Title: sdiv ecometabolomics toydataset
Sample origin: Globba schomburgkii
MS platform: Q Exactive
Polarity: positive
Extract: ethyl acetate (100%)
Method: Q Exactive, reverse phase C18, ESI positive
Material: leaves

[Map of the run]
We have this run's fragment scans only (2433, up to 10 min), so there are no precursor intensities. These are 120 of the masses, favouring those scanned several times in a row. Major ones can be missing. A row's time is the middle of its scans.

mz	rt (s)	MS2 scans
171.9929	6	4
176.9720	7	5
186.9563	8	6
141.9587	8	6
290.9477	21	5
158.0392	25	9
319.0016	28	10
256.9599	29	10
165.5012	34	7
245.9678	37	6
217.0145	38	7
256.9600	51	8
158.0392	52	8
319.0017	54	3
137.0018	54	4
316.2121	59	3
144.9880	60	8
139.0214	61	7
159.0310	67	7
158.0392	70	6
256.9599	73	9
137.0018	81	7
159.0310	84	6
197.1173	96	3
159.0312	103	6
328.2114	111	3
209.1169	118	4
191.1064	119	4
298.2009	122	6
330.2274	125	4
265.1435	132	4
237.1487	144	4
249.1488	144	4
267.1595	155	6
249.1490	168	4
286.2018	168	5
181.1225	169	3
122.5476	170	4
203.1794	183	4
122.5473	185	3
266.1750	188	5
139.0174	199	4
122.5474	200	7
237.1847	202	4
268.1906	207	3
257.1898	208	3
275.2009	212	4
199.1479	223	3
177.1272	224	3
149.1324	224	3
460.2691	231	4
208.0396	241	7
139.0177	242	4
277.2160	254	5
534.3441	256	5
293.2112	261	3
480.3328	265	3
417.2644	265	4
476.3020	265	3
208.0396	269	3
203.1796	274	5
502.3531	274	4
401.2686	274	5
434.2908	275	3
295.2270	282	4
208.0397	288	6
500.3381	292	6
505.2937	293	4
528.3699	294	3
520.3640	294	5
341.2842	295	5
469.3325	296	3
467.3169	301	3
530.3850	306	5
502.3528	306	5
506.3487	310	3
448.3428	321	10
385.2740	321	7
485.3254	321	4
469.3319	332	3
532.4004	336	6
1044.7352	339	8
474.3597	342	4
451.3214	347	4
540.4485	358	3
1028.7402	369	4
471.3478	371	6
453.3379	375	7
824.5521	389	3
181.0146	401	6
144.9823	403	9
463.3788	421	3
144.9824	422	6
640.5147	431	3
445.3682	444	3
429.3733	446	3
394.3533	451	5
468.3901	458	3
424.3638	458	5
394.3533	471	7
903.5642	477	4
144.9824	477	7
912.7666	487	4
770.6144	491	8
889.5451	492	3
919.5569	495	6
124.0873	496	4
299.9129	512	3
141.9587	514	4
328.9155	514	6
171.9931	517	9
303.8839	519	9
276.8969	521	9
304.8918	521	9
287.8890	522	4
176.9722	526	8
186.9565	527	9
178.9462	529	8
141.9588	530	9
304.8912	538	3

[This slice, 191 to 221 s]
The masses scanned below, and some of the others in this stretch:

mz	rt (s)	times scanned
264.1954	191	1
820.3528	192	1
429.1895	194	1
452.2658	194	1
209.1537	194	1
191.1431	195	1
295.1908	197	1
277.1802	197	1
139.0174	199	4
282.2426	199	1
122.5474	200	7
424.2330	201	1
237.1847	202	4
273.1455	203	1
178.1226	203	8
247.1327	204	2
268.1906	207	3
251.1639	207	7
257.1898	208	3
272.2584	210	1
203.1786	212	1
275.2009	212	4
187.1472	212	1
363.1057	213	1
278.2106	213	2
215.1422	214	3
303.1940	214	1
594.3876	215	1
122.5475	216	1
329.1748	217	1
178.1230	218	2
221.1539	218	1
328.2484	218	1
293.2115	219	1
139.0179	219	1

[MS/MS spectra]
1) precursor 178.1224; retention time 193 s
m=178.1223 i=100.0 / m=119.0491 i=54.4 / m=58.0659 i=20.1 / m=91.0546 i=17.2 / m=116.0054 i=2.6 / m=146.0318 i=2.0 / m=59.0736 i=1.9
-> Composition C11H16NO+; not identified further. Class: Benzene and substituted derivatives.
Peak assignments:
  178.1223 C11H16NO+ (precursor)
  119.0491 C8H7O+ (C3H9N lost)
  91.0546 C7H7+ (C4H9NO lost)
  58.0659 C3H8N+
Structure candidates for C11H16NO [M]+, most likely first:
  0.34 (3-formylphenyl)methyl-trimethylazanium, C[N+](C)(C)Cc1cccc(C=O)c1
  0.27 (2-formylphenyl)methyl-trimethylazanium, C[N+](C)(C)Cc1ccccc1C=O
  0.16 trimethyl(phenacyl)azanium, C[N+](C)(C)CC(=O)c1ccccc1
  0.04 (4-formylphenyl)methyl-trimethylazanium, C[N+](C)(C)Cc1ccc(C=O)cc1
  0.19 something else

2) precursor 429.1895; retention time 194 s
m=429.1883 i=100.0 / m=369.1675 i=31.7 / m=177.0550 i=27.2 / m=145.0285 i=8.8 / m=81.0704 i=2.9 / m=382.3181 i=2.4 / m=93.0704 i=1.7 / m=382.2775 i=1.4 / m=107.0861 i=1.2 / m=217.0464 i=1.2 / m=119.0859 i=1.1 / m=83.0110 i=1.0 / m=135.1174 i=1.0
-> Mass differences fit C2H4O2 to 369.1675. By mass alone: 93.0704 C7H9+, 81.0704 C6H9+. Candidate ion formulas, none certain: C22H30NaO7+ 0.13.

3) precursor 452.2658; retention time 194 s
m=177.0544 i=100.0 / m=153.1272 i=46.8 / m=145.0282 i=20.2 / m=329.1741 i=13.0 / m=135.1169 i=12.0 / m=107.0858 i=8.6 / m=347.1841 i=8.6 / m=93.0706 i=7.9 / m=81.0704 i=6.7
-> Tentative composition C24H38NO7+.
Peak assignments:
  347.1841 C20H27O5+
  177.0544 C10H9O3+
  153.1272 C10H17O+
  145.0282 C9H5O2+
  135.1169 C10H15+
  107.0858 C8H11+
  93.0706 C7H9+
  81.0704 C6H9+

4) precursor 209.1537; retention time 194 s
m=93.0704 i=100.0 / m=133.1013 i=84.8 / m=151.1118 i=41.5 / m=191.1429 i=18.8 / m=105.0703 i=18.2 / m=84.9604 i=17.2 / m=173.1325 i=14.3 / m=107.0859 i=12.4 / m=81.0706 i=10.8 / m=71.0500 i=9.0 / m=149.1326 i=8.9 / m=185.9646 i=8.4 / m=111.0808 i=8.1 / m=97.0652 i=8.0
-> Composition C13H21O2+; not identified further.
Peak assignments:
  191.1429 C13H19O+ (H2O lost)
  173.1325 C13H17+ (2 H2O lost)
  151.1118 C10H15O+ (C3H6O lost)
  149.1326 C11H17+ (C2H4O2 lost)
  133.1013 C10H13+ (C3H8O2 lost)
  111.0808 C7H11O+ (C6H10O lost)
  107.0859 C8H11+
  105.0703 C8H9+
  97.0652 C6H9O+
  93.0704 C7H9+
  81.0706 C6H9+
  71.0500 C4H7O+

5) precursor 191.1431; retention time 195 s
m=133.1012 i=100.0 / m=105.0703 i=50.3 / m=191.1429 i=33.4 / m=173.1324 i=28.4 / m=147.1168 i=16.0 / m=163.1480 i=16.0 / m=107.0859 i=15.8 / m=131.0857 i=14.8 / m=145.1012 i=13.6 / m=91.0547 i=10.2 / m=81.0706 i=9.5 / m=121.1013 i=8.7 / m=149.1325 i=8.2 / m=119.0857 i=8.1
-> Composition C13H19O+; not identified further.
Peak assignments:
  191.1429 C13H19O+ (precursor)
  173.1324 C13H17+ (H2O lost)
  163.1480 C12H19+ (CO lost)
  149.1325 C11H17+ (C2H2O lost)
  147.1168 C11H15+ (C2H4O lost)
  145.1012 C11H13+ (C2H6O lost)
  133.1012 C10H13+ (C3H6O lost)
  131.0857 C10H11+ (C3H8O lost)
  121.1013 C9H13+ (C4H6O lost)
  119.0857 C9H11+ (C4H8O lost)
  107.0859 C8H11+ (C5H8O lost)
  105.0703 C8H9+ (C5H10O lost)
  91.0547 C7H7+
  81.0706 C6H9+

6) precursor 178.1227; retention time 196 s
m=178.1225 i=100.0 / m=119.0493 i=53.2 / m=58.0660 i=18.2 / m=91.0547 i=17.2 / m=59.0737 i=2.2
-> Composition C11H16NO+; not identified further.
Peak assignments:
  178.1225 C11H16NO+ (precursor)
  119.0493 C8H7O+ (C3H9N lost)
  91.0547 C7H7+ (C4H9NO lost)
  58.0660 C3H8N+
Structure candidates for C11H16NO [M]+, most likely first:
  0.34 (3-formylphenyl)methyl-trimethylazanium, C[N+](C)(C)Cc1cccc(C=O)c1
  0.27 (2-formylphenyl)methyl-trimethylazanium, C[N+](C)(C)Cc1ccccc1C=O
  0.16 trimethyl(phenacyl)azanium, C[N+](C)(C)CC(=O)c1ccccc1
  0.04 (4-formylphenyl)methyl-trimethylazanium, C[N+](C)(C)Cc1ccc(C=O)cc1
  0.19 something else

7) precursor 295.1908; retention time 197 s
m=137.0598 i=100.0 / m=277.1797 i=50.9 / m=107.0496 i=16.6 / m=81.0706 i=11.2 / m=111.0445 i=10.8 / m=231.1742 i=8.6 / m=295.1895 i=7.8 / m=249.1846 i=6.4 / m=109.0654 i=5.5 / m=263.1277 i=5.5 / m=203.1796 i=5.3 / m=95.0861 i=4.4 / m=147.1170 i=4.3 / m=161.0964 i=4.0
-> Ion C17H27O4+, likely [M+H]+ of C17H26O4; structure open.
Peak assignments:
  295.1895 C17H27O4+ (precursor)
  277.1797 C17H25O3+ (H2O lost)
  249.1846 C16H25O2+ (CH2O2 lost)
  231.1742 C16H23O+ (CH2O2 + H2O lost)
  203.1796 C15H23+ (C2H4O4 lost)
  161.0964 C11H13O+
  147.1170 C11H15+
  137.0598 C8H9O2+
  111.0445 C6H7O2+
  109.0654 C7H9O+
  107.0496 C7H7O+
  95.0861 C7H11+
  81.0706 C6H9+

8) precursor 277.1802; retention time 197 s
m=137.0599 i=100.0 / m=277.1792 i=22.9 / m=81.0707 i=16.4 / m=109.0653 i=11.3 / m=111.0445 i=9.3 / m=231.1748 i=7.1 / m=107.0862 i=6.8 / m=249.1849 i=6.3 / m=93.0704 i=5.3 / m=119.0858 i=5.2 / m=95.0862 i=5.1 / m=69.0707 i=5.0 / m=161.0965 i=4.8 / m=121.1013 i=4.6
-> Elutes with scan 7, and together they fit one molecule, C17H26O4, as [M+H]+ there and [M+H-H2O]+ here. That would make the ion C17H25O3+.
Peak assignments:
  277.1792 C17H25O3+ (precursor)
  249.1849 C16H25O2+ (CO lost)
  231.1748 C16H23O+ (CH2O2 lost)
  161.0965 C11H13O+
  137.0599 C8H9O2+
  121.1013 C9H13+
  119.0858 C9H11+
  111.0445 C6H7O2+
  109.0653 C7H9O+
  107.0862 C8H11+
  95.0862 C7H11+
  93.0704 C7H9+
  81.0707 C6H9+
  69.0707 C5H9+

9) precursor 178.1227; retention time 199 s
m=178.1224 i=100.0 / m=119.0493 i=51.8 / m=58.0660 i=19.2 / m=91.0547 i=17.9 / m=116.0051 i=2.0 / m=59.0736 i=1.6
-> Composition C11H16NO+; not identified further. Class: Benzene and substituted derivatives.
Peak assignments:
  178.1224 C11H16NO+ (precursor)
  119.0493 C8H7O+ (C3H9N lost)
  91.0547 C7H7+ (C4H9NO lost)
  58.0660 C3H8N+
Structure candidates for C11H16NO [M]+, most likely first:
  0.34 (3-formylphenyl)methyl-trimethylazanium, C[N+](C)(C)Cc1cccc(C=O)c1
  0.27 (2-formylphenyl)methyl-trimethylazanium, C[N+](C)(C)Cc1ccccc1C=O
  0.16 trimethyl(phenacyl)azanium, C[N+](C)(C)CC(=O)c1ccccc1
  0.04 (4-formylphenyl)methyl-trimethylazanium, C[N+](C)(C)Cc1ccc(C=O)cc1
  0.19 something else

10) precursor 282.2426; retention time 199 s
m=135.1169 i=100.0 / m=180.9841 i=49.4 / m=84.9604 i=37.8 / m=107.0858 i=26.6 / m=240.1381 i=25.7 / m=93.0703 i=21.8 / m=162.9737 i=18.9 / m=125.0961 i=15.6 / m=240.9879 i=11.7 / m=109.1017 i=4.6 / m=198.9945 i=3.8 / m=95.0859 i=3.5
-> Tentative composition C17H32NO2+.
Peak assignments:
  135.1169 C10H15+
  125.0961 C8H13O+
  109.1017 C8H13+
  107.0858 C8H11+
  93.0703 C7H9+

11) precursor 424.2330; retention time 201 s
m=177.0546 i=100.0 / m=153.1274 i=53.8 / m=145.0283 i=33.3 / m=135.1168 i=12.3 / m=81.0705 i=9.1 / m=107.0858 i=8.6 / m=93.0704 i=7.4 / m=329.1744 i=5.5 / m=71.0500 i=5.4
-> Tentative composition C22H34NO7+.
Peak assignments:
  329.1744 C20H25O4+
  177.0546 C10H9O3+
  153.1274 C10H17O+
  145.0283 C9H5O2+
  135.1168 C10H15+
  107.0858 C8H11+
  93.0704 C7H9+
  81.0705 C6H9+
  71.0500 C4H7O+

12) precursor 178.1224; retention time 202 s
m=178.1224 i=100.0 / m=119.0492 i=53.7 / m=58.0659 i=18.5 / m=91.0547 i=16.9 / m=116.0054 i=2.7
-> Composition C11H16NO+; not identified further. Class: Benzene and substituted derivatives.
Peak assignments:
  178.1224 C11H16NO+ (precursor)
  119.0492 C8H7O+ (C3H9N lost)
  91.0547 C7H7+ (C4H9NO lost)
  58.0659 C3H8N+
Structure candidates for C11H16NO [M]+, most likely first:
  0.34 (3-formylphenyl)methyl-trimethylazanium, C[N+](C)(C)Cc1cccc(C=O)c1
  0.27 (2-formylphenyl)methyl-trimethylazanium, C[N+](C)(C)Cc1ccccc1C=O
  0.16 trimethyl(phenacyl)azanium, C[N+](C)(C)CC(=O)c1ccccc1
  0.04 (4-formylphenyl)methyl-trimethylazanium, C[N+](C)(C)Cc1ccc(C=O)cc1
  0.19 something else

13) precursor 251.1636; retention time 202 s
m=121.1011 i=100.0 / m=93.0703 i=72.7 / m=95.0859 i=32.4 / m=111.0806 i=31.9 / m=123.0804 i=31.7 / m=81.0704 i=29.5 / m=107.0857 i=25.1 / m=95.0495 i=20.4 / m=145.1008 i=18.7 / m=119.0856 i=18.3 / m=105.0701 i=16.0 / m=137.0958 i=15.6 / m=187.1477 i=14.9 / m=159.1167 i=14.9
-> Ion C15H23O3+, likely [M+H]+ of C15H22O3; structure open.
Peak assignments:
  187.1477 C14H19+ (CH2O2 + H2O lost)
  159.1167 C12H15+ (C3H8O3 lost)
  145.1008 C11H13+
  137.0958 C9H13O+
  123.0804 C8H11O+
  121.1011 C9H13+
  119.0856 C9H11+
  111.0806 C7H11O+
  107.0857 C8H11+
  105.0701 C8H9+
  95.0859 C7H11+
  95.0495 C6H7O+
  93.0703 C7H9+
  81.0704 C6H9+

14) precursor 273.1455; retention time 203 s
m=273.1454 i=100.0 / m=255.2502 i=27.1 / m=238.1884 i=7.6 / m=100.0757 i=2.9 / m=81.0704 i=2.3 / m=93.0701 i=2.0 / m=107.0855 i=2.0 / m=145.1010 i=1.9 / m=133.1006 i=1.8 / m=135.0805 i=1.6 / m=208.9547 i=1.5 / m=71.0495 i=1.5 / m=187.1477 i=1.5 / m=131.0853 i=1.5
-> Elutes with scan 13, and the two masses fit one molecule, C15H22O3, as [M+H]+ there and [M+Na]+ here. The ion is then C15H22NaO3+.

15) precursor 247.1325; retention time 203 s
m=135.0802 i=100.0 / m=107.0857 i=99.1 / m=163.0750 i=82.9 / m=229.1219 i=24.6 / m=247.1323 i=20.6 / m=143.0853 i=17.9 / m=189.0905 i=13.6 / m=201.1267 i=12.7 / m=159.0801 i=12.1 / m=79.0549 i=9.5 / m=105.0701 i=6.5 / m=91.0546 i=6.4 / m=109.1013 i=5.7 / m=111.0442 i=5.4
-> Composition C15H19O3+; not identified further.
Peak assignments:
  247.1323 C15H19O3+ (precursor)
  229.1219 C15H17O2+ (H2O lost)
  201.1267 C14H17O+ (CH2O2 lost)
  189.0905 C12H13O2+ (C3H6O lost)
  163.0750 C10H11O2+ (C5H8O lost)
  159.0801 C11H11O+ (C4H8O2 lost)
  143.0853 C11H11+
  135.0802 C9H11O+
  111.0442 C6H7O2+
  109.1013 C8H13+
  107.0857 C8H11+
  105.0701 C8H9+
  91.0546 C7H7+
  79.0549 C6H7+

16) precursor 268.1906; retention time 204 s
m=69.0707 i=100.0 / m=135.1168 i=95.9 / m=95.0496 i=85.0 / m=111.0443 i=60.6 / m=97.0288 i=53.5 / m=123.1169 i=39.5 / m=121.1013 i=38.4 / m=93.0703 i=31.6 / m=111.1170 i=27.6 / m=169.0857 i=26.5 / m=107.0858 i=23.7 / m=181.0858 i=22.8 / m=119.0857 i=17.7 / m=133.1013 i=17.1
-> Elutes with scan 13, and the two masses fit one molecule, C15H22O3, as [M+H]+ there and [M+NH4]+ here. That would make the ion C15H26NO3+.
Peak assignments:
  181.0858 C10H13O3+ (C5H13N lost)
  169.0857 C9H13O3+ (C6H13N lost)
  135.1168 C10H15+
  133.1013 C10H13+
  123.1169 C9H15+
  121.1013 C9H13+
  119.0857 C9H11+
  111.1170 C8H15+
  111.0443 C6H7O2+
  107.0858 C8H11+
  97.0288 C5H5O2+
  95.0496 C6H7O+
  93.0703 C7H9+
  69.0707 C5H9+

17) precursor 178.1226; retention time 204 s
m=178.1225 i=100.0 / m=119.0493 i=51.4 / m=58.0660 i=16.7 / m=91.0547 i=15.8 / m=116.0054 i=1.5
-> Composition C11H16NO+; not identified further.
Peak assignments:
  178.1225 C11H16NO+ (precursor)
  119.0493 C8H7O+ (C3H9N lost)
  91.0547 C7H7+ (C4H9NO lost)
  58.0660 C3H8N+
Structure candidates for C11H16NO [M]+, most likely first:
  0.34 (3-formylphenyl)methyl-trimethylazanium, C[N+](C)(C)Cc1cccc(C=O)c1
  0.27 (2-formylphenyl)methyl-trimethylazanium, C[N+](C)(C)Cc1ccccc1C=O
  0.16 trimethyl(phenacyl)azanium, C[N+](C)(C)CC(=O)c1ccccc1
  0.04 (4-formylphenyl)methyl-trimethylazanium, C[N+](C)(C)Cc1ccc(C=O)cc1
  0.19 something else

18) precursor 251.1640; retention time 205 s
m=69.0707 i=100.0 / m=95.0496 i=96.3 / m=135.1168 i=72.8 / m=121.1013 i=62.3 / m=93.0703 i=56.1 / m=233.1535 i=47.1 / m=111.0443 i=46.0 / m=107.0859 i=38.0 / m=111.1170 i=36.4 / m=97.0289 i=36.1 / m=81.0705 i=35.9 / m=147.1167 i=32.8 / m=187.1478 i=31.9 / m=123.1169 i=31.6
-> Ion C15H23O3+, likely [M+H]+ of C15H22O3; structure open.
Peak assignments:
  233.1535 C15H21O2+ (H2O lost)
  187.1478 C14H19+ (CH2O2 + H2O lost)
  147.1167 C11H15+
  135.1168 C10H15+
  123.1169 C9H15+
  121.1013 C9H13+
  111.1170 C8H15+
  111.0443 C6H7O2+
  107.0859 C8H11+
  97.0289 C5H5O2+
  95.0496 C6H7O+
  93.0703 C7H9+
  81.0705 C6H9+
  69.0707 C5H9+

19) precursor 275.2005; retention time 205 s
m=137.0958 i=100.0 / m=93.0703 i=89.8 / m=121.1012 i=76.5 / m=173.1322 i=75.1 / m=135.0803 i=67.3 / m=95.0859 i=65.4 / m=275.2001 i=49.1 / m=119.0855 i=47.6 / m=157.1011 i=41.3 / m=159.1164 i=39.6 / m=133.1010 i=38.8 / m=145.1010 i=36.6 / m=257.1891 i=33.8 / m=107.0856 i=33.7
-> Composition C18H27O2+; not identified further.
Peak assignments:
  275.2001 C18H27O2+ (precursor)
  257.1891 C18H25O+ (H2O lost)
  173.1322 C13H17+
  159.1164 C12H15+
  157.1011 C12H13+
  145.1010 C11H13+
  137.0958 C9H13O+
  135.0803 C9H11O+
  133.1010 C10H13+
  121.1012 C9H13+
  119.0855 C9H11+
  107.0856 C8H11+
  95.0859 C7H11+
  93.0703 C7H9+

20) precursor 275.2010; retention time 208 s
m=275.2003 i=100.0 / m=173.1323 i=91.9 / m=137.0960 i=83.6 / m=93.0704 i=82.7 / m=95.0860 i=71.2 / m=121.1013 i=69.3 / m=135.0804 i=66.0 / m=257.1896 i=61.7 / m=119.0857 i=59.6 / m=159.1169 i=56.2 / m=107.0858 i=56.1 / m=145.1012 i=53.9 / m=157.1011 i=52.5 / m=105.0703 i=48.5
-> Composition C18H27O2+; not identified further.
Peak assignments:
  275.2003 C18H27O2+ (precursor)
  257.1896 C18H25O+ (H2O lost)
  173.1323 C13H17+
  159.1169 C12H15+
  157.1011 C12H13+
  145.1012 C11H13+
  137.0960 C9H13O+
  135.0804 C9H11O+
  121.1013 C9H13+
  119.0857 C9H11+
  107.0858 C8H11+
  105.0703 C8H9+
  95.0860 C7H11+
  93.0704 C7H9+
Structure candidates, most likely first:
  0.10 CC(C=CC1(O)C(C)=CC(=O)CC1(C)C)=CCCC(C)O as [M+H-H2O]+
  0.07 CC(=O)CCC=C(C)C=CC1C(C)=CC(=O)CC1(C)C as [M+H]+
  0.05 CC(=O)C=CC=C(C)C=CC12OC1(C)CCCC2(C)C as [M+H]+
  0.78 something else

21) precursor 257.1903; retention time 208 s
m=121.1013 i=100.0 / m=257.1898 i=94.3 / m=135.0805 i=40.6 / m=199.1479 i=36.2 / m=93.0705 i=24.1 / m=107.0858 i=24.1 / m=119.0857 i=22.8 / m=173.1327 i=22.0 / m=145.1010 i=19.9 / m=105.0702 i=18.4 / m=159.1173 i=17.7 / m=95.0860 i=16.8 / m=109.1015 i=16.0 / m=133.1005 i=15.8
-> Composition C18H25O+; not identified further.
Peak assignments:
  257.1898 C18H25O+ (precursor)
  199.1479 C15H19+ (C3H6O lost)
  173.1327 C13H17+ (C5H8O lost)
  159.1173 C12H15+ (C6H10O lost)
  145.1010 C11H13+
  135.0805 C9H11O+
  133.1005 C10H13+
  121.1013 C9H13+
  119.0857 C9H11+
  109.1015 C8H13+
  107.0858 C8H11+
  105.0702 C8H9+
  95.0860 C7H11+
  93.0705 C7H9+

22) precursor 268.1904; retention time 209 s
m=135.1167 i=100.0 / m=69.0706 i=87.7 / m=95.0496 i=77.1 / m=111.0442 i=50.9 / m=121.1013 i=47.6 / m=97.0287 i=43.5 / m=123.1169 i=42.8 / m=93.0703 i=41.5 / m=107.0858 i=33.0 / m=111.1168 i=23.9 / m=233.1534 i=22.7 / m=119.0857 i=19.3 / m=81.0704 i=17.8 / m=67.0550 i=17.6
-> Comes out with scan 13, and the two masses fit one molecule, C15H22O3, as [M+H]+ there and [M+NH4]+ here. The ion is then C15H26NO3+.
Peak assignments:
  233.1534 C15H21O2+ (H2O + NH3 lost)
  135.1167 C10H15+
  123.1169 C9H15+
  121.1013 C9H13+
  119.0857 C9H11+
  111.1168 C8H15+
  111.0442 C6H7O2+
  107.0858 C8H11+
  97.0287 C5H5O2+
  95.0496 C6H7O+
  93.0703 C7H9+
  81.0704 C6H9+
  69.0706 C5H9+
  67.0550 C5H7+

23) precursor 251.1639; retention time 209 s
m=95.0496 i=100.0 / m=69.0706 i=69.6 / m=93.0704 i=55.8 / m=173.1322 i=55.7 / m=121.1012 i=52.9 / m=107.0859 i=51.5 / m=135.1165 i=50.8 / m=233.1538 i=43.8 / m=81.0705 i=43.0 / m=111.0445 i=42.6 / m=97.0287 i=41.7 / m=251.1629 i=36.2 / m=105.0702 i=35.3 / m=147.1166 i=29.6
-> Ion C15H23O3+, likely [M+H]+ of C15H22O3; structure open.
Peak assignments:
  251.1629 C15H23O3+ (precursor)
  233.1538 C15H21O2+ (H2O lost)
  173.1322 C13H17+ (C2H6O3 lost)
  147.1166 C11H15+
  135.1165 C10H15+
  121.1012 C9H13+
  111.0445 C6H7O2+
  107.0859 C8H11+
  105.0702 C8H9+
  97.0287 C5H5O2+
  95.0496 C6H7O+
  93.0704 C7H9+
  81.0705 C6H9+
  69.0706 C5H9+

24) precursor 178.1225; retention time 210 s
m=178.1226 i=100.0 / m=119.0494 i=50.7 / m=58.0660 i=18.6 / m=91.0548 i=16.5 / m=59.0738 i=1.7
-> Composition C11H16NO+; not identified further.
Peak assignments:
  178.1226 C11H16NO+ (precursor)
  119.0494 C8H7O+ (C3H9N lost)
  91.0548 C7H7+ (C4H9NO lost)
  58.0660 C3H8N+
Structure candidates for C11H16NO [M]+, most likely first:
  0.34 (3-formylphenyl)methyl-trimethylazanium, C[N+](C)(C)Cc1cccc(C=O)c1
  0.27 (2-formylphenyl)methyl-trimethylazanium, C[N+](C)(C)Cc1ccccc1C=O
  0.16 trimethyl(phenacyl)azanium, C[N+](C)(C)CC(=O)c1ccccc1
  0.04 (4-formylphenyl)methyl-trimethylazanium, C[N+](C)(C)Cc1ccc(C=O)cc1
  0.19 something else

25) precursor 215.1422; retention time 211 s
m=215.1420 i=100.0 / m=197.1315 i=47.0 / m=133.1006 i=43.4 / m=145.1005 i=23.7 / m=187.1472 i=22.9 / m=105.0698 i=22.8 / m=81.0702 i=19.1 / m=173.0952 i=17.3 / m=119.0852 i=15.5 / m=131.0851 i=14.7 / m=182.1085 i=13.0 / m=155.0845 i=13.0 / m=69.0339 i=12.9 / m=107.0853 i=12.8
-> Composition C15H19O+; not identified further.
Peak assignments:
  215.1420 C15H19O+ (precursor)
  197.1315 C15H17+ (H2O lost)
  187.1472 C14H19+ (CO lost)
  182.1085 C14H14+•
  173.0952 C12H13O+ (C3H6 lost)
  145.1005 C11H13+ (C4H6O lost)
  133.1006 C10H13+ (C5H6O lost)
  131.0851 C10H11+ (C5H8O lost)
  119.0852 C9H11+ (C6H8O lost)
  107.0853 C8H11+
  105.0698 C8H9+
  81.0702 C6H9+
  69.0339 C4H5O+

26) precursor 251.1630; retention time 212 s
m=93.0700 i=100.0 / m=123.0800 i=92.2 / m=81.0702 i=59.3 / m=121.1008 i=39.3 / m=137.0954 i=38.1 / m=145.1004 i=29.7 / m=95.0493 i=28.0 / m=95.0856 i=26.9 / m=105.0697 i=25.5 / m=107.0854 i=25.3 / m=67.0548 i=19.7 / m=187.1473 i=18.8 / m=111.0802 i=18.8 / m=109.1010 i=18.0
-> Ion C15H23O3+, likely [M+H]+ of C15H22O3; structure open.
Peak assignments:
  187.1473 C14H19+ (CH2O2 + H2O lost)
  145.1004 C11H13+
  137.0954 C9H13O+
  123.0800 C8H11O+
  121.1008 C9H13+
  111.0802 C7H11O+
  109.1010 C8H13+
  107.0854 C8H11+
  105.0697 C8H9+
  95.0856 C7H11+
  95.0493 C6H7O+
  93.0700 C7H9+
  81.0702 C6H9+
  67.0548 C5H7+

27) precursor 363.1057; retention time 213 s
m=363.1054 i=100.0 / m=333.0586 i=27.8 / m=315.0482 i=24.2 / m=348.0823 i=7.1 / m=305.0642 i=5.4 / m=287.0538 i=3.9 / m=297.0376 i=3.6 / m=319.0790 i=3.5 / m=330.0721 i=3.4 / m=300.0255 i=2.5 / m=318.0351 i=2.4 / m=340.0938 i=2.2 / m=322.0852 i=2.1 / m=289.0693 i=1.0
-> Ion C18H19O8+, likely [M+H]+ of C18H18O8; structure open.
Peak assignments:
  363.1054 C18H19O8+ (precursor)
  348.0823 C17H16O8+•
  330.0721 C17H14O7+•
  315.0482 C16H11O7+
  305.0642 C15H13O7+ (C3H6O lost)
  287.0538 C15H11O6+ (C3H8O2 lost)

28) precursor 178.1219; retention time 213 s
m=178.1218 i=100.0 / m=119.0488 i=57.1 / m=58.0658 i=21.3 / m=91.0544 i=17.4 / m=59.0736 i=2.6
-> Composition C11H16NO+; not identified further.
Peak assignments:
  178.1218 C11H16NO+ (precursor)
  119.0488 C8H7O+ (C3H9N lost)
  91.0544 C7H7+ (C4H9NO lost)
  58.0658 C3H8N+
Structure candidates for C11H16NO [M]+, most likely first:
  0.34 (3-formylphenyl)methyl-trimethylazanium, C[N+](C)(C)Cc1cccc(C=O)c1
  0.27 (2-formylphenyl)methyl-trimethylazanium, C[N+](C)(C)Cc1ccccc1C=O
  0.16 trimethyl(phenacyl)azanium, C[N+](C)(C)CC(=O)c1ccccc1
  0.04 (4-formylphenyl)methyl-trimethylazanium, C[N+](C)(C)Cc1ccc(C=O)cc1
  0.19 something else

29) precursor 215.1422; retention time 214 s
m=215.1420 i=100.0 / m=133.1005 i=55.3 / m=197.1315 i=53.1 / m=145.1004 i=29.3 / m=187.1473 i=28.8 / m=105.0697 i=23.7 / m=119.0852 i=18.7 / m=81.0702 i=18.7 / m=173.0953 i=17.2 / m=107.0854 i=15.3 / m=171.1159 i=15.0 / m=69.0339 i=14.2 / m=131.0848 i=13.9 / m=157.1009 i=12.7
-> Composition C15H19O+; not identified further. Class: Prenol lipids.
Peak assignments:
  215.1420 C15H19O+ (precursor)
  197.1315 C15H17+ (H2O lost)
  187.1473 C14H19+ (CO lost)
  173.0953 C12H13O+ (C3H6 lost)
  171.1159 C13H15+ (C2H4O lost)
  157.1009 C12H13+ (C3H6O lost)
  145.1004 C11H13+ (C4H6O lost)
  133.1005 C10H13+ (C5H6O lost)
  131.0848 C10H11+ (C5H8O lost)
  119.0852 C9H11+ (C6H8O lost)
  107.0854 C8H11+
  105.0697 C8H9+
  81.0702 C6H9+
  69.0339 C4H5O+

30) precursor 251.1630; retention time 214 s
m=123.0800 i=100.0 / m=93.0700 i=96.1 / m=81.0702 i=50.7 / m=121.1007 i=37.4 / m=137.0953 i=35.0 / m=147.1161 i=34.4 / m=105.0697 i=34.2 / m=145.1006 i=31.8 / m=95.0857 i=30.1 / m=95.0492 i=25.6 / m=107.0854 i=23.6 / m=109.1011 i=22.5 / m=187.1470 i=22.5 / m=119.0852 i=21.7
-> Ion C15H23O3+, likely [M+H]+ of C15H22O3; structure open.
Peak assignments:
  147.1161 C11H15+
  145.1006 C11H13+
  137.0953 C9H13O+
  123.0800 C8H11O+
  121.1007 C9H13+
  119.0852 C9H11+
  109.1011 C8H13+
  107.0854 C8H11+
  105.0697 C8H9+
  95.0857 C7H11+
  95.0492 C6H7O+
  93.0700 C7H9+
  81.0702 C6H9+

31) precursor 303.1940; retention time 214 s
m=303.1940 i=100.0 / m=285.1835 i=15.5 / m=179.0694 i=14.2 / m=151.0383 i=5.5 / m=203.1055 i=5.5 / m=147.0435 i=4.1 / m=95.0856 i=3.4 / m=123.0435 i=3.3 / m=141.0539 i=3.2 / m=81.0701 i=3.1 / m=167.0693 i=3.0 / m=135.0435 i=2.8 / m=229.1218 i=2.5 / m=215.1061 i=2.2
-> Tentative composition C19H27O3+.
Peak assignments:
  303.1940 C19H27O3+ (precursor)
  285.1835 C19H25O2+ (H2O lost)
  229.1218 C15H17O2+ (C4H10O lost)
  215.1061 C14H15O2+ (C5H12O lost)
  179.0694 C10H11O3+
  151.0383 C8H7O3+
  147.0435 C9H7O2+
  141.0539 C7H9O3+
  135.0435 C8H7O2+
  123.0435 C7H7O2+
  95.0856 C7H11+
  81.0701 C6H9+

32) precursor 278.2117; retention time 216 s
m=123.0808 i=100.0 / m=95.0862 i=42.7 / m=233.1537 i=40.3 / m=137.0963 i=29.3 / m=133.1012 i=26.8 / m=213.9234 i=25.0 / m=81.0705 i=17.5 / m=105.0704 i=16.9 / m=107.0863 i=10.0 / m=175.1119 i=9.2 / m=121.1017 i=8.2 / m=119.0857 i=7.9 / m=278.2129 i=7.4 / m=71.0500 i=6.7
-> Tentative composition C17H28NO2+.
Peak assignments:
  278.2129 C17H28NO2+ (precursor)
  233.1537 C15H21O2+ (C2H7N lost)
  175.1119 C12H15O+
  137.0963 C9H13O+
  133.1012 C10H13+
  123.0808 C8H11O+
  121.1017 C9H13+
  119.0857 C9H11+
  107.0863 C8H11+
  105.0704 C8H9+
  95.0862 C7H11+
  81.0705 C6H9+
  71.0500 C4H7O+

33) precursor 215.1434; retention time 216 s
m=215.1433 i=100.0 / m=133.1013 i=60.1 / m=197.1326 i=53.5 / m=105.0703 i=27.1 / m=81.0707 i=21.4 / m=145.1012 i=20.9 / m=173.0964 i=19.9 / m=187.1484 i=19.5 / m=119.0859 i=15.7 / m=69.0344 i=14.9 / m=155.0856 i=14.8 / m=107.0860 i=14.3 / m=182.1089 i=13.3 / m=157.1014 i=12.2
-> Composition C15H19O+; not identified further.
Peak assignments:
  215.1433 C15H19O+ (precursor)
  197.1326 C15H17+ (H2O lost)
  187.1484 C14H19+ (CO lost)
  182.1089 C14H14+•
  173.0964 C12H13O+ (C3H6 lost)
  157.1014 C12H13+ (C3H6O lost)
  155.0856 C12H11+ (C3H8O lost)
  145.1012 C11H13+ (C4H6O lost)
  133.1013 C10H13+ (C5H6O lost)
  119.0859 C9H11+ (C6H8O lost)
  107.0860 C8H11+
  105.0703 C8H9+
  81.0707 C6H9+
  69.0344 C4H5O+

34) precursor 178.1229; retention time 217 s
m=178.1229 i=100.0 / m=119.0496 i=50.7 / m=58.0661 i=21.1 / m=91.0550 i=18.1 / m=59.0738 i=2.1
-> Composition C11H16NO+; not identified further.
Peak assignments:
  178.1229 C11H16NO+ (precursor)
  119.0496 C8H7O+ (C3H9N lost)
  91.0550 C7H7+ (C4H9NO lost)
  58.0661 C3H8N+
Structure candidates for C11H16NO [M]+, most likely first:
  0.34 (3-formylphenyl)methyl-trimethylazanium, C[N+](C)(C)Cc1cccc(C=O)c1
  0.27 (2-formylphenyl)methyl-trimethylazanium, C[N+](C)(C)Cc1ccccc1C=O
  0.16 trimethyl(phenacyl)azanium, C[N+](C)(C)CC(=O)c1ccccc1
  0.04 (4-formylphenyl)methyl-trimethylazanium, C[N+](C)(C)Cc1ccc(C=O)cc1
  0.19 something else

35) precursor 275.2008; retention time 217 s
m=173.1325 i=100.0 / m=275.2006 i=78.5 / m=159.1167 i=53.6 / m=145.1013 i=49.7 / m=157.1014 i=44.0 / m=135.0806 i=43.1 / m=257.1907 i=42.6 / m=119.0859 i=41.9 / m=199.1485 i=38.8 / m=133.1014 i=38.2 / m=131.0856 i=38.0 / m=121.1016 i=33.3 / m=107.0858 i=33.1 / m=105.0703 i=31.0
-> Composition C18H27O2+; not identified further.
Peak assignments:
  275.2006 C18H27O2+ (precursor)
  257.1907 C18H25O+ (H2O lost)
  199.1485 C15H19+ (C3H8O2 lost)
  173.1325 C13H17+
  159.1167 C12H15+
  157.1014 C12H13+
  145.1013 C11H13+
  135.0806 C9H11O+
  133.1014 C10H13+
  131.0856 C10H11+
  121.1016 C9H13+
  119.0859 C9H11+
  107.0858 C8H11+
  105.0703 C8H9+

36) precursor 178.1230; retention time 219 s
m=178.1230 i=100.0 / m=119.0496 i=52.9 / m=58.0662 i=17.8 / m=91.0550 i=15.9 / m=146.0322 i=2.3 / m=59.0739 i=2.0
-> Composition C11H16NO+; not identified further.
Peak assignments:
  178.1230 C11H16NO+ (precursor)
  119.0496 C8H7O+ (C3H9N lost)
  91.0550 C7H7+ (C4H9NO lost)
  58.0662 C3H8N+
Structure candidates for C11H16NO [M]+, most likely first:
  0.34 (3-formylphenyl)methyl-trimethylazanium, C[N+](C)(C)Cc1cccc(C=O)c1
  0.27 (2-formylphenyl)methyl-trimethylazanium, C[N+](C)(C)Cc1ccccc1C=O
  0.16 trimethyl(phenacyl)azanium, C[N+](C)(C)CC(=O)c1ccccc1
  0.04 (4-formylphenyl)methyl-trimethylazanium, C[N+](C)(C)Cc1ccc(C=O)cc1
  0.19 something else

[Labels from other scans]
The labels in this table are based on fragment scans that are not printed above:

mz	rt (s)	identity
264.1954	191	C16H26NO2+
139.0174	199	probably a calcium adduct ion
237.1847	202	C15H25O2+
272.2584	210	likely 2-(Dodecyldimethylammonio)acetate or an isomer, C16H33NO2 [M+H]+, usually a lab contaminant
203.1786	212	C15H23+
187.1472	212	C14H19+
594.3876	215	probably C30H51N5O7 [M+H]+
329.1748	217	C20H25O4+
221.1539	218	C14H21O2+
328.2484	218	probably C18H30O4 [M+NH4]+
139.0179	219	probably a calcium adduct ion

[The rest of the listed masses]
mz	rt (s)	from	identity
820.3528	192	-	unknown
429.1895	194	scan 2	unknown
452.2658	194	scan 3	tentatively C24H38NO7+
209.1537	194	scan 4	C13H21O2+
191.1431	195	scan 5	C13H19O+
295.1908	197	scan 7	probably C17H26O4 [M+H]+
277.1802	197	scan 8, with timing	probably [M+H-H2O]+ of the molecule that gives 295.1908 (C17H26O4)
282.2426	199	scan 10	tentatively C17H32NO2+
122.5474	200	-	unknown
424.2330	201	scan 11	tentatively C22H34NO7+
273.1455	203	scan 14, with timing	probably [M+Na]+ of the molecule that gives 251.1639 (C15H22O3)
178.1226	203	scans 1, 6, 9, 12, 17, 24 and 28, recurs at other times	C11H16NO+ (perhaps background, or a peak's tail)
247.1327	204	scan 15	C15H19O3+
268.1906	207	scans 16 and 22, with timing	probably [M+NH4]+ of the molecule that gives 251.1639 (C15H22O3)
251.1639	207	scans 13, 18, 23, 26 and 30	probably C15H22O3 [M+H]+
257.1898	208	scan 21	C18H25O+
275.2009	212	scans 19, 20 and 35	C18H27O2+
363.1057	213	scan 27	probably C18H18O8 [M+H]+
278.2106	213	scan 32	tentatively C17H28NO2+
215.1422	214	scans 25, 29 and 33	C15H19O+
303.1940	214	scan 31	tentatively C19H27O3+
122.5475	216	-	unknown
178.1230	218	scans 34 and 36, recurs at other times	C11H16NO+ (perhaps background, or a peak's tail)
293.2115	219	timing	probably [M+H-H2O]+ of the molecule that gives 328.2484 (C18H30O4)

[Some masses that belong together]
- At 197 s, 2 masses probably come from one molecule, C17H26O4: 295.1908 [M+H]+ and 277.1802 [M+H-H2O]+.
- At 207 s, 3 masses probably come from one molecule, C15H22O3: 251.1639 [M+H]+, 273.1455 [M+Na]+ and 268.1906 [M+NH4]+.
- At 218 s, 2 masses probably come from one molecule, C18H30O4: 328.2484 [M+NH4]+ and 293.2115 [M+H-H2O]+.